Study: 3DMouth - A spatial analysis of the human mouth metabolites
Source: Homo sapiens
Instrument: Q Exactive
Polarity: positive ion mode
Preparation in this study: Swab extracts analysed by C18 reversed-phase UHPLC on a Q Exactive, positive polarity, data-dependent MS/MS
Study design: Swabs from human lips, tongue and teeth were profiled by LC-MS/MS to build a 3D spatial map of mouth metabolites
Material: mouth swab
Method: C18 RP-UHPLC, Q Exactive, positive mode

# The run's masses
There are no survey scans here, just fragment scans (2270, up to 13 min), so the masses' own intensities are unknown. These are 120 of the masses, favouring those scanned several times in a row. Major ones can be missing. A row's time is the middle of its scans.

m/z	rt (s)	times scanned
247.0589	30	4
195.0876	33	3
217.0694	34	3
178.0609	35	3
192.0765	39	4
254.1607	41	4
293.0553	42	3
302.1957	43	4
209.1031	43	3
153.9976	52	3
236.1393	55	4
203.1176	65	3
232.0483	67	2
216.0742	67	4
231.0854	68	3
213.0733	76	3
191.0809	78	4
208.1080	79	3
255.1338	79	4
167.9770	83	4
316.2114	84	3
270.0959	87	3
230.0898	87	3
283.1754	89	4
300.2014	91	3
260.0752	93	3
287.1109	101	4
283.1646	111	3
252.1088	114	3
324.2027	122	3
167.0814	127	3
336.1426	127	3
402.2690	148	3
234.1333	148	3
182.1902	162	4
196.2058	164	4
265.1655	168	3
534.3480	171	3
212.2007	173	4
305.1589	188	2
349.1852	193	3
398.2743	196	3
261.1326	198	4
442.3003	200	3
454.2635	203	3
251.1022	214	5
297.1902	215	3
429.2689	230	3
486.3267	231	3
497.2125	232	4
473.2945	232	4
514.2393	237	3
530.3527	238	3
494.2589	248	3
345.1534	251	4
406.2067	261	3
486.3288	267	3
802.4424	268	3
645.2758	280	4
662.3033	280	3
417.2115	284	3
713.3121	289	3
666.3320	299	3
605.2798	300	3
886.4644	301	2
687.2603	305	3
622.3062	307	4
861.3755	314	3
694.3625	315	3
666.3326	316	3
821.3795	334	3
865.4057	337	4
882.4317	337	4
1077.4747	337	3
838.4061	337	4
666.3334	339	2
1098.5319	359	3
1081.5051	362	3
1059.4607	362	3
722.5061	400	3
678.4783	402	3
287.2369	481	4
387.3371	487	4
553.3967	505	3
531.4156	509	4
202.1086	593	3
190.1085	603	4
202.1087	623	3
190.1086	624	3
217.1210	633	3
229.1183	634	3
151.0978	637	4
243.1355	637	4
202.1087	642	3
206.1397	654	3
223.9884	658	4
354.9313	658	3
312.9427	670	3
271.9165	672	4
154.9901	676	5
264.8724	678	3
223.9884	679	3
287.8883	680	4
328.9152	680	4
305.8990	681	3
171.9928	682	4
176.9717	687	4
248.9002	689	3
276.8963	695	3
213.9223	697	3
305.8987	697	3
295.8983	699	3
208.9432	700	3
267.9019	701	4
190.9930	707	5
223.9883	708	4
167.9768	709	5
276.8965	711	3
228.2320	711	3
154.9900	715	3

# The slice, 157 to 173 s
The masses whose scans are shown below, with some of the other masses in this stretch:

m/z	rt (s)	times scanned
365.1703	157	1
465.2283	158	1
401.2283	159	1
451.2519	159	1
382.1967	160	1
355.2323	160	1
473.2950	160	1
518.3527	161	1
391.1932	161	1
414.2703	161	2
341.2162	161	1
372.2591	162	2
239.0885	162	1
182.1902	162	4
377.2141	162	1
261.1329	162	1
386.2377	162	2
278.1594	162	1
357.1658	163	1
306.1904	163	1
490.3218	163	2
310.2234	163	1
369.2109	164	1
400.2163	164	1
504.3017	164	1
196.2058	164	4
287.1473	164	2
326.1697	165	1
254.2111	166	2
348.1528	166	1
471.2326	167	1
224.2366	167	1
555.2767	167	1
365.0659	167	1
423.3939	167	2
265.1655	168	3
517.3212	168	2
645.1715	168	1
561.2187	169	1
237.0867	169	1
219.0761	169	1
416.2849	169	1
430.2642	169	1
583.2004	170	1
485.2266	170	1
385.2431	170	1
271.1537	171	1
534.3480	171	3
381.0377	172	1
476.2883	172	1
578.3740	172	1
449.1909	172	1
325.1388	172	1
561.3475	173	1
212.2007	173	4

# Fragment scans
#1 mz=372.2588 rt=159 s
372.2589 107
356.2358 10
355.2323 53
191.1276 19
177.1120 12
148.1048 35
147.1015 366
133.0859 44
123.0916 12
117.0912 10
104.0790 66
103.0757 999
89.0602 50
[M+NH4]+ of C16H34O8, probably COCCOCCOCCOCCOCCOCCOCCOC. Estimated probability 0.80.
Fragment ions:
372.2589 precursor
355.2323 C16H35O8+
147.1015 C7H15O3+
103.0757 C5H11O2+
89.0602 C4H9O2+
Structure candidates for C16H34O8 [M+NH4]+, most likely first:
COCCOCCOCCOCCOCCOCCOCCOC: 0.80
none of these: 0.20

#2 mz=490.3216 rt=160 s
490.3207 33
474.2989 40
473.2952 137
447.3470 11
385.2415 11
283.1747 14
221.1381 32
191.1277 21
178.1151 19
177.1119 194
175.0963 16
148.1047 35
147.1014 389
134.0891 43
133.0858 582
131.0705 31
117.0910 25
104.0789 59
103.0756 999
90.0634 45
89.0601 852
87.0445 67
[M+NH4]+ of C21H44O11, probably COCCOCCOCCOCCOCCOCCOCCOCCOCCOCCO. Estimated probability 0.75.
Fragment ions:
490.3207 precursor
473.2952 C21H45O11+
177.1119 C8H17O4+
147.1014 C7H15O3+
103.0756 C5H11O2+
89.0601 C4H9O2+
87.0445 C4H7O2+
Structure candidates for C21H44O11 [M+NH4]+, most likely first:
COCCOCCOCCOCCOCCOCCOCCOCCOCCOCCO: 0.75
none of these: 0.25

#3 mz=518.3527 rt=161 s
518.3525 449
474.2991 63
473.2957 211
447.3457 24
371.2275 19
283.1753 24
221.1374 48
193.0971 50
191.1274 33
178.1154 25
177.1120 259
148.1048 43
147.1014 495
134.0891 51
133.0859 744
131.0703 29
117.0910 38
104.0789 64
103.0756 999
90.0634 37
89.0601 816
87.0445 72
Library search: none. No formula scored well. Precursor loses C2H7N to 473.2957. Low-mass fragments fit 89.0601 C4H9O2+, 87.0445 C4H7O2+. Possible markers: 89.0601 (polyethylene glycol unit).

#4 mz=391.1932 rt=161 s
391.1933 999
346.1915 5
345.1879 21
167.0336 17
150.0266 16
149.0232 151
C16H32NaO9+; most likely C16H32O9 as [M+Na]+. No structure assigned. Estimated probability 0.84. Likely class: Carboxylic acids and derivatives. This ion alone may not settle the call.
Fragment ions:
391.1933 precursor
345.1879 C15H30NaO7+
167.0336 C8H7O4+
149.0232 C8H5O3+

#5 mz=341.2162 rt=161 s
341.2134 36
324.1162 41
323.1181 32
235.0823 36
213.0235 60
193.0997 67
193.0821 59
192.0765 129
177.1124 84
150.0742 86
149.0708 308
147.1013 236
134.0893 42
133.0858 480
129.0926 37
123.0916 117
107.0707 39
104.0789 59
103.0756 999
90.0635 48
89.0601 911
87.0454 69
C15H33O8+; most likely C15H32O8 as [M+H]+. No structure assigned. Estimated probability 1.00.
Fragment ions:
177.1124 C8H17O4+
147.1013 C7H15O3+
103.0756 C5H11O2+
89.0601 C4H9O2+
87.0454 C4H7O2+
Structure candidates for C15H32O8 [M+H]+, most likely first:
COCCOCCOCCOCCOCCOCCOCCO: 0.27
none of these: 0.73

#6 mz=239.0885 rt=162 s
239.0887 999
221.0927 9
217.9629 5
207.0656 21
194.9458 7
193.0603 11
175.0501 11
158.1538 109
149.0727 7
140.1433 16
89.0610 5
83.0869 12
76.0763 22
The ion is C10H16NaO5+. This ion alone may not settle the call.

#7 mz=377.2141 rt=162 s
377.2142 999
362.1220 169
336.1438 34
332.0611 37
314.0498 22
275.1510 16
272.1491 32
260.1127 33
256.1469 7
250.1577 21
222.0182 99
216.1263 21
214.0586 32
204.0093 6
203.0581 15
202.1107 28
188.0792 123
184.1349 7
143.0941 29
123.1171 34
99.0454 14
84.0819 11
Comes out with scan 1, and the two masses fit one molecule, C16H34O8, as [M+NH4]+ there and [M+Na]+ here. That would make the ion C16H34NaO8+.

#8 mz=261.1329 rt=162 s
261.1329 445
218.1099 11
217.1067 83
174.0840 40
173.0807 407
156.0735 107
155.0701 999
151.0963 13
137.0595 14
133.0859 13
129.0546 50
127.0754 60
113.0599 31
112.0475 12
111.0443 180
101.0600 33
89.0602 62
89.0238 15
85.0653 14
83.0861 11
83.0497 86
Probably not a sample metabolite as such: magnesium adduct ion, MgC12H19N3O2+. Estimated probability 0.65.

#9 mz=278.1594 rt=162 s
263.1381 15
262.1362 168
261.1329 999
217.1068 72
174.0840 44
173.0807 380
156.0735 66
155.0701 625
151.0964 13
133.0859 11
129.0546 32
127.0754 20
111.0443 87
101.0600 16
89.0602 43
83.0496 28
Tentatively 1,4,7,10-tetraoxacyclohexadecane-11,16-dione, O=C1CCCCC(=O)OCCOCCOCCO1 (C12H20O6, [M+NH4]+). Estimated probability 0.61.
Fragment ions:
261.1329 C12H21O6+
217.1068 C10H17O5+
173.0807 C8H13O4+
111.0443 C6H7O2+
89.0602 C4H9O2+
Structure candidates for C12H20O6 [M+NH4]+, most likely first:
1,4,7,10-tetraoxacyclohexadecane-11,16-dione, O=C1CCCCC(=O)OCCOCCOCCO1: 0.61
none of these: 0.39

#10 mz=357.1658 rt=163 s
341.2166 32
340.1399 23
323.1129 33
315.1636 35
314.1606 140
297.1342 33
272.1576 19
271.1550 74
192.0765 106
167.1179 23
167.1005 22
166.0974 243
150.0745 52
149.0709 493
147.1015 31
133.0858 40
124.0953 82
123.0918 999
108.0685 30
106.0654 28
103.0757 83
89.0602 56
Tentative composition C17H21N6O3+. Estimated probability 0.53.
Fragment ions:
314.1606 C16H20N5O2+
271.1550 C15H19N4O+
192.0765 C9H10N3O2+
166.0974 C8H12N3O+
149.0709 C8H9N2O+
123.0918 C7H11N2+
103.0757 C5H11O2+

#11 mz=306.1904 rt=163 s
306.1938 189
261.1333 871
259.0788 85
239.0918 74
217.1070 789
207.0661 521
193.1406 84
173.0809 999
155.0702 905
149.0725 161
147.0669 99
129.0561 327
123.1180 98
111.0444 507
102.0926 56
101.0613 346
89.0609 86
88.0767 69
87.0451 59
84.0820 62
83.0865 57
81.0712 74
Tentative composition C14H28NO6+. A better scan would help confirm this. Estimated probability 0.65.
Fragment ions:
306.1938 precursor
261.1333 C12H21O6+
217.1070 C10H17O5+
173.0809 C8H13O4+
147.0669 C6H11O4+
129.0561 C6H9O3+
123.1180 C9H15+
111.0444 C6H7O2+
101.0613 C5H9O2+
89.0609 C4H9O2+
87.0451 C4H7O2+
83.0865 C6H11+
81.0712 C6H9+

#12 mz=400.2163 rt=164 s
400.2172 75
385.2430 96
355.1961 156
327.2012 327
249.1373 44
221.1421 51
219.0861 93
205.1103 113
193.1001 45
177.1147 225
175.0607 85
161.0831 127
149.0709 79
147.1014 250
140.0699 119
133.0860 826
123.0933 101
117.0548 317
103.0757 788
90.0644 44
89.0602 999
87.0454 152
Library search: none. Ranked ion formulas (unconfirmed): C16H34NO10+, score 0.23. Precursor loses CH3NO to 355.1961. Low-mass fragments fit 123.0933 C7H11N2+, 117.0548 C5H9O3+, 89.0602 C4H9O2+, 87.0454 C4H7O2+. Possible markers: 89.0602 (polyethylene glycol unit).

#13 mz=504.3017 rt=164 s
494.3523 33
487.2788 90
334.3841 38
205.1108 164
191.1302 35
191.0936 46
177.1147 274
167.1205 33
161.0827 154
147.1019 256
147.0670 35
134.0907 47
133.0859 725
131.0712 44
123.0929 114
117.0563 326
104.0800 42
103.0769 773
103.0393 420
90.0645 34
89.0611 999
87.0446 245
Tentative composition C21H46NO12+. Estimated probability 0.72.
Fragment ions:
487.2788 C21H43O12+
191.0936 C8H15O5+
161.0827 C7H13O4+
147.1019 C7H15O3+
131.0712 C6H11O3+
117.0563 C5H9O3+
103.0769 C5H11O2+
103.0393 C4H7O3+
89.0611 C4H9O2+
87.0446 C4H7O2+

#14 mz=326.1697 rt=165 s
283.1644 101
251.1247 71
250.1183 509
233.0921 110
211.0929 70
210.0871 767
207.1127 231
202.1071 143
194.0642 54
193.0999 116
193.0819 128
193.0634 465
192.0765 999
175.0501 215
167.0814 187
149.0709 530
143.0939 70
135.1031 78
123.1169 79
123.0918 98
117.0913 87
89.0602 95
Tentative composition C15H24N3O5+. Estimated probability 0.65.
Fragment ions:
283.1644 C14H23N2O4+
250.1183 C12H16N3O3+
233.0921 C12H13N2O3+
210.0871 C9H12N3O3+
207.1127 C11H15N2O2+
202.1071 C9H16NO4+
192.0765 C9H10N3O2+
175.0501 C9H7N2O2+
167.0814 C8H11N2O2+
149.0709 C8H9N2O+
135.1031 C6H15O3+
123.1169 C9H15+
123.0918 C7H11N2+
117.0913 C6H13O2+
89.0602 C4H9O2+

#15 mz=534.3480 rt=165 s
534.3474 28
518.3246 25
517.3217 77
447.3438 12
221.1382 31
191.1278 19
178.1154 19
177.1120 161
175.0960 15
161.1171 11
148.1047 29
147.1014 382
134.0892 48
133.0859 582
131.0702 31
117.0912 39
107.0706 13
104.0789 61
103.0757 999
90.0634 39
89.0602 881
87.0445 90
[M+NH4]+ of C23H48O12, probably COCCOCCOCCOCCOCCOCCOCCOCCOCCOCCOCCO. Estimated probability 0.77.
Fragment ions:
534.3474 precursor
517.3217 C23H49O12+
177.1120 C8H17O4+
147.1014 C7H15O3+
103.0757 C5H11O2+
89.0602 C4H9O2+
87.0445 C4H7O2+
Structure candidates for C23H48O12 [M+NH4]+, most likely first:
COCCOCCOCCOCCOCCOCCOCCOCCOCCOCCOCCO: 0.77
none of these: 0.23

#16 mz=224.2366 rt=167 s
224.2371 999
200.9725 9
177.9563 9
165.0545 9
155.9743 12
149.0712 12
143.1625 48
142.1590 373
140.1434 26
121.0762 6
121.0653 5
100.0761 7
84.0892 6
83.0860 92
C15H30N+; most likely C15H29N as [M+H]+. No structure assigned. Estimated probability 0.81.
Fragment ions:
224.2371 precursor
142.1590 C9H20N+
140.1434 C9H18N+
83.0860 C6H11+

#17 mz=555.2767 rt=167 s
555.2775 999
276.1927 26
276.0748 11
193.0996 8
Comes out with scan 15, and together they fit one molecule, C23H48O12, as [M+NH4]+ there and [M+K]+ here. Tentatively COCCOCCOCCOCCOCCOCCOCCOCCOCCOCCOCCO (C23H48O12, [M+K]+). This ion alone may not settle the call. Estimated probability 0.62.
Fragment ions:
555.2775 precursor
193.0996 C10H18KO+

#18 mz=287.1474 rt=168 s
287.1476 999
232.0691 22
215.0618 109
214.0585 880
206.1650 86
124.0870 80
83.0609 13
Tentative composition C13H20N4NaO2+. This ion alone may not settle the call. Estimated probability 0.71.
Fragment ions:
287.1476 precursor
214.0585 C9H9N3NaO2+
206.1650 C12H20N3+
124.0870 C6H10N3+

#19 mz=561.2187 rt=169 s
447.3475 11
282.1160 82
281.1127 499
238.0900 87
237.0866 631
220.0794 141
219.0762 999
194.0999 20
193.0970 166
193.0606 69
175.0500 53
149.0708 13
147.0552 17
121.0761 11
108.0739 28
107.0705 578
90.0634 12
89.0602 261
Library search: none. No formula scored well. Low-mass fragments fit 107.0705 C4H11O3+, 89.0602 C4H9O2+. Possible markers: 89.0602 (polyethylene glycol unit).

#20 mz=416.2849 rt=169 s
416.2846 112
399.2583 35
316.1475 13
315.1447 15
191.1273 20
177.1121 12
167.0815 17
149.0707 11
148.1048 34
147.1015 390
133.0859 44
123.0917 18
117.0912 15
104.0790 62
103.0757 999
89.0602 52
[M+NH4]+ of C18H38O9, probably COCCOCCOCCOCCOCCOCCOCCOCCOC. Estimated probability 0.79. Likely class: Organooxygen compounds.
Fragment ions:
416.2846 precursor
147.1015 C7H15O3+
103.0757 C5H11O2+
89.0602 C4H9O2+
Structure candidates for C18H38O9 [M+NH4]+, most likely first:
COCCOCCOCCOCCOCCOCCOCCOCCOC: 0.79
none of these: 0.21

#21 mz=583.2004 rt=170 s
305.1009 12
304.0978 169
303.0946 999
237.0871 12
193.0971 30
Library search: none. Ranked ion formulas (unconfirmed): C22H35N2O16+, score 0.10.

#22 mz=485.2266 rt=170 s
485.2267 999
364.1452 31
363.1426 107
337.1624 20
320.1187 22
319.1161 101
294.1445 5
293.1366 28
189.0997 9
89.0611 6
C25H30N6NaO3+; most likely C25H30N6O3 as [M+Na]+. No structure assigned. Estimated probability 0.79.
Fragment ions:
485.2267 precursor
337.1624 C17H22N4NaO2+
319.1161 C16H16N4NaO2+

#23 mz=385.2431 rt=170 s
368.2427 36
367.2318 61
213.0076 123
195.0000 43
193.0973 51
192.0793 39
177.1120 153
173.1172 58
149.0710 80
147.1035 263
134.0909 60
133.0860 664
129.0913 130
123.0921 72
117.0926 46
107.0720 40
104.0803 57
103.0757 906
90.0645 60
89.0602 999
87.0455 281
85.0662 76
Tentatively COCCOCCOCCOCCOCCOCCOCCOCCO (C17H36O9, [M+H]+). Estimated probability 0.51. Likely class: Organooxygen compounds.
Fragment ions:
367.2318 C17H35O8+
177.1120 C8H17O4+
173.1172 C9H17O3+
147.1035 C7H15O3+
129.0913 C7H13O2+
117.0926 C6H13O2+
107.0720 C4H11O3+
103.0757 C5H11O2+
89.0602 C4H9O2+
87.0455 C4H7O2+
85.0662 C5H9O+
Structure candidates for C17H36O9 [M+H]+, most likely first:
COCCOCCOCCOCCOCCOCCOCCOCCO: 0.51
none of these: 0.49

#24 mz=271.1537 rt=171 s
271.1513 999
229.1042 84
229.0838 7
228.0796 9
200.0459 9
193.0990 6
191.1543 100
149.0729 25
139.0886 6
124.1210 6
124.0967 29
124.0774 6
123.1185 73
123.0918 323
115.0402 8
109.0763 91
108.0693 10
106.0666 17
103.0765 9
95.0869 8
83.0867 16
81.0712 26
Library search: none. No formula scored well. Low-mass fragments fit 123.1185 C9H15+, 81.0712 C6H9+.

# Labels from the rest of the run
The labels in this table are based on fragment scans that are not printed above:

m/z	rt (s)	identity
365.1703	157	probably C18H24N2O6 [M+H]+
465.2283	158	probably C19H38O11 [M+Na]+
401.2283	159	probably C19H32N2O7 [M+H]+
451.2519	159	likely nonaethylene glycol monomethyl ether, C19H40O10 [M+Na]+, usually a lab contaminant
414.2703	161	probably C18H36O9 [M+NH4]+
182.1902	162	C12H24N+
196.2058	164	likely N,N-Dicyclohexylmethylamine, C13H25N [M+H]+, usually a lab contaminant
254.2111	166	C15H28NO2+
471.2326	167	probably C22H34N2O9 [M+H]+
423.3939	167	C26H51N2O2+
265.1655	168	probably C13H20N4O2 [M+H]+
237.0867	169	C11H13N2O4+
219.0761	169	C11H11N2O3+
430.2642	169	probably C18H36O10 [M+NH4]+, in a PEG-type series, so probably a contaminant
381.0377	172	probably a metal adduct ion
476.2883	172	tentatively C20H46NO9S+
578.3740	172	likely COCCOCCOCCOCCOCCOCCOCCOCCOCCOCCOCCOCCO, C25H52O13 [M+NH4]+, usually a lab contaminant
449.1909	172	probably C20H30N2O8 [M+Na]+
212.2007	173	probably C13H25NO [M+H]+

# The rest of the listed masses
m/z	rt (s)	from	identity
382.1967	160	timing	probably [M+NH4]+ of the molecule that gives 365.1703 (C18H24N2O6)
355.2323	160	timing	probably [M+H]+ of the molecule that gives 372.2591 (likely COCCOCCOCCOCCOCCOCCOCCOC), usually a lab contaminant
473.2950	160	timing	probably [M+H]+ of the molecule that gives 490.3218 (likely COCCOCCOCCOCCOCCOCCOCCOCCOCCOCCO), usually a lab contaminant
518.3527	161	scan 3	unlabelled
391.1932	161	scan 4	probably C16H32O9 [M+Na]+
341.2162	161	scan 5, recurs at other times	probably C15H32O8 [M+H]+ (perhaps background, or a peak's tail)
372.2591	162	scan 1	likely COCCOCCOCCOCCOCCOCCOCCOC, C16H34O8 [M+NH4]+, usually a lab contaminant
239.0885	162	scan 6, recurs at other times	probably C10H16NaO5+ (perhaps background, or a peak's tail)
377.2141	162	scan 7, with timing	probably [M+Na]+ of the molecule that gives 372.2591 (likely COCCOCCOCCOCCOCCOCCOCCOC), usually a lab contaminant
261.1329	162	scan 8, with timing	probably [M+H]+ of the molecule that gives 278.1594 (tentatively 1,4,7,10-tetraoxacyclohexadecane-11,16-dione), usually a lab contaminant
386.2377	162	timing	probably [M+NH4]+ of the molecule that gives 391.1932 (C16H32O9)
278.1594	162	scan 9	tentatively 1,4,7,10-tetraoxacyclohexadecane-11,16-dione, C12H20O6 [M+NH4]+, usually a lab contaminant
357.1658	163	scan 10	tentatively C17H21N6O3+
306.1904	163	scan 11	tentatively C14H28NO6+
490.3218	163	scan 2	likely COCCOCCOCCOCCOCCOCCOCCOCCOCCOCCO, C21H44O11 [M+NH4]+, usually a lab contaminant
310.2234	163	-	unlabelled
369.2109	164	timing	probably [M+H]+ of the molecule that gives 391.1932 (C16H32O9)
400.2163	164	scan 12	unlabelled
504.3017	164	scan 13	tentatively C21H46NO12+
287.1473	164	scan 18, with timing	probably [M+Na]+ of the molecule that gives 265.1655 (C13H20N4O2)
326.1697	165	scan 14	tentatively C15H24N3O5+
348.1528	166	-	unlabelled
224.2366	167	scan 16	probably C15H29N [M+H]+
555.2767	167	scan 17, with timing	probably [M+K]+ of the molecule that gives 534.3480 (likely COCCOCCOCCOCCOCCOCCOCCOCCOCCOCCOCCO), usually a lab contaminant
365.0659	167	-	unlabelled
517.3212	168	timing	probably [M+H]+ of the molecule that gives 534.3480 (likely COCCOCCOCCOCCOCCOCCOCCOCCOCCOCCOCCO), usually a lab contaminant
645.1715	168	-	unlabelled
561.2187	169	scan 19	unlabelled
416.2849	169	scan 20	likely COCCOCCOCCOCCOCCOCCOCCOCCOC, C18H38O9 [M+NH4]+, usually a lab contaminant
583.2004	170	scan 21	unlabelled
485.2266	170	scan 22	probably C25H30N6O3 [M+Na]+
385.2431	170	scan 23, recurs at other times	tentatively COCCOCCOCCOCCOCCOCCOCCOCCO, C17H36O9 [M+H]+, usually a lab contaminant (perhaps background, or a peak's tail)
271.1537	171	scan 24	unlabelled
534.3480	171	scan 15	likely COCCOCCOCCOCCOCCOCCOCCOCCOCCOCCOCCO, C23H48O12 [M+NH4]+, usually a lab contaminant
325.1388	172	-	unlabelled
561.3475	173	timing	probably [M+H]+ of the molecule that gives 578.3740 (likely COCCOCCOCCOCCOCCOCCOCCOCCOCCOCCOCCOCCO), usually a lab contaminant

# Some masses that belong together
- At 157 s, 2 masses probably come from one molecule, C18H24N2O6: 365.1703 [M+H]+ and 382.1967 [M+NH4]+.
- At 161 s, 3 masses probably come from one molecule, C16H32O9: 391.1932 [M+Na]+, 369.2109 [M+H]+ and 386.2377 [M+NH4]+.
- At 162 s, 3 masses probably come from one molecule, likely COCCOCCOCCOCCOCCOCCOCCOC (C16H34O8), usually a lab contaminant: 372.2591 [M+NH4]+, 355.2323 [M+H]+ and 377.2141 [M+Na]+.
- At 162 s, 2 masses probably come from one molecule, tentatively 1,4,7,10-tetraoxacyclohexadecane-11,16-dione (C12H20O6), usually a lab contaminant: 278.1594 [M+NH4]+ and 261.1329 [M+H]+.
- At 163 s, 2 masses probably come from one molecule, likely COCCOCCOCCOCCOCCOCCOCCOCCOCCOCCO (C21H44O11), usually a lab contaminant: 490.3218 [M+NH4]+ and 473.2950 [M+H]+.
- At 168 s, 2 masses probably come from one molecule, C13H20N4O2: 265.1655 [M+H]+ and 287.1473 [M+Na]+.
- At 171 s, 3 masses probably come from one molecule, likely COCCOCCOCCOCCOCCOCCOCCOCCOCCOCCOCCO (C23H48O12), usually a lab contaminant: 534.3480 [M+NH4]+, 517.3212 [M+H]+ and 555.2767 [M+K]+.
- At 172 s, 2 masses probably come from one molecule, likely COCCOCCOCCOCCOCCOCCOCCOCCOCCOCCOCCOCCO (C25H52O13), usually a lab contaminant: 578.3740 [M+NH4]+ and 561.3475 [M+H]+.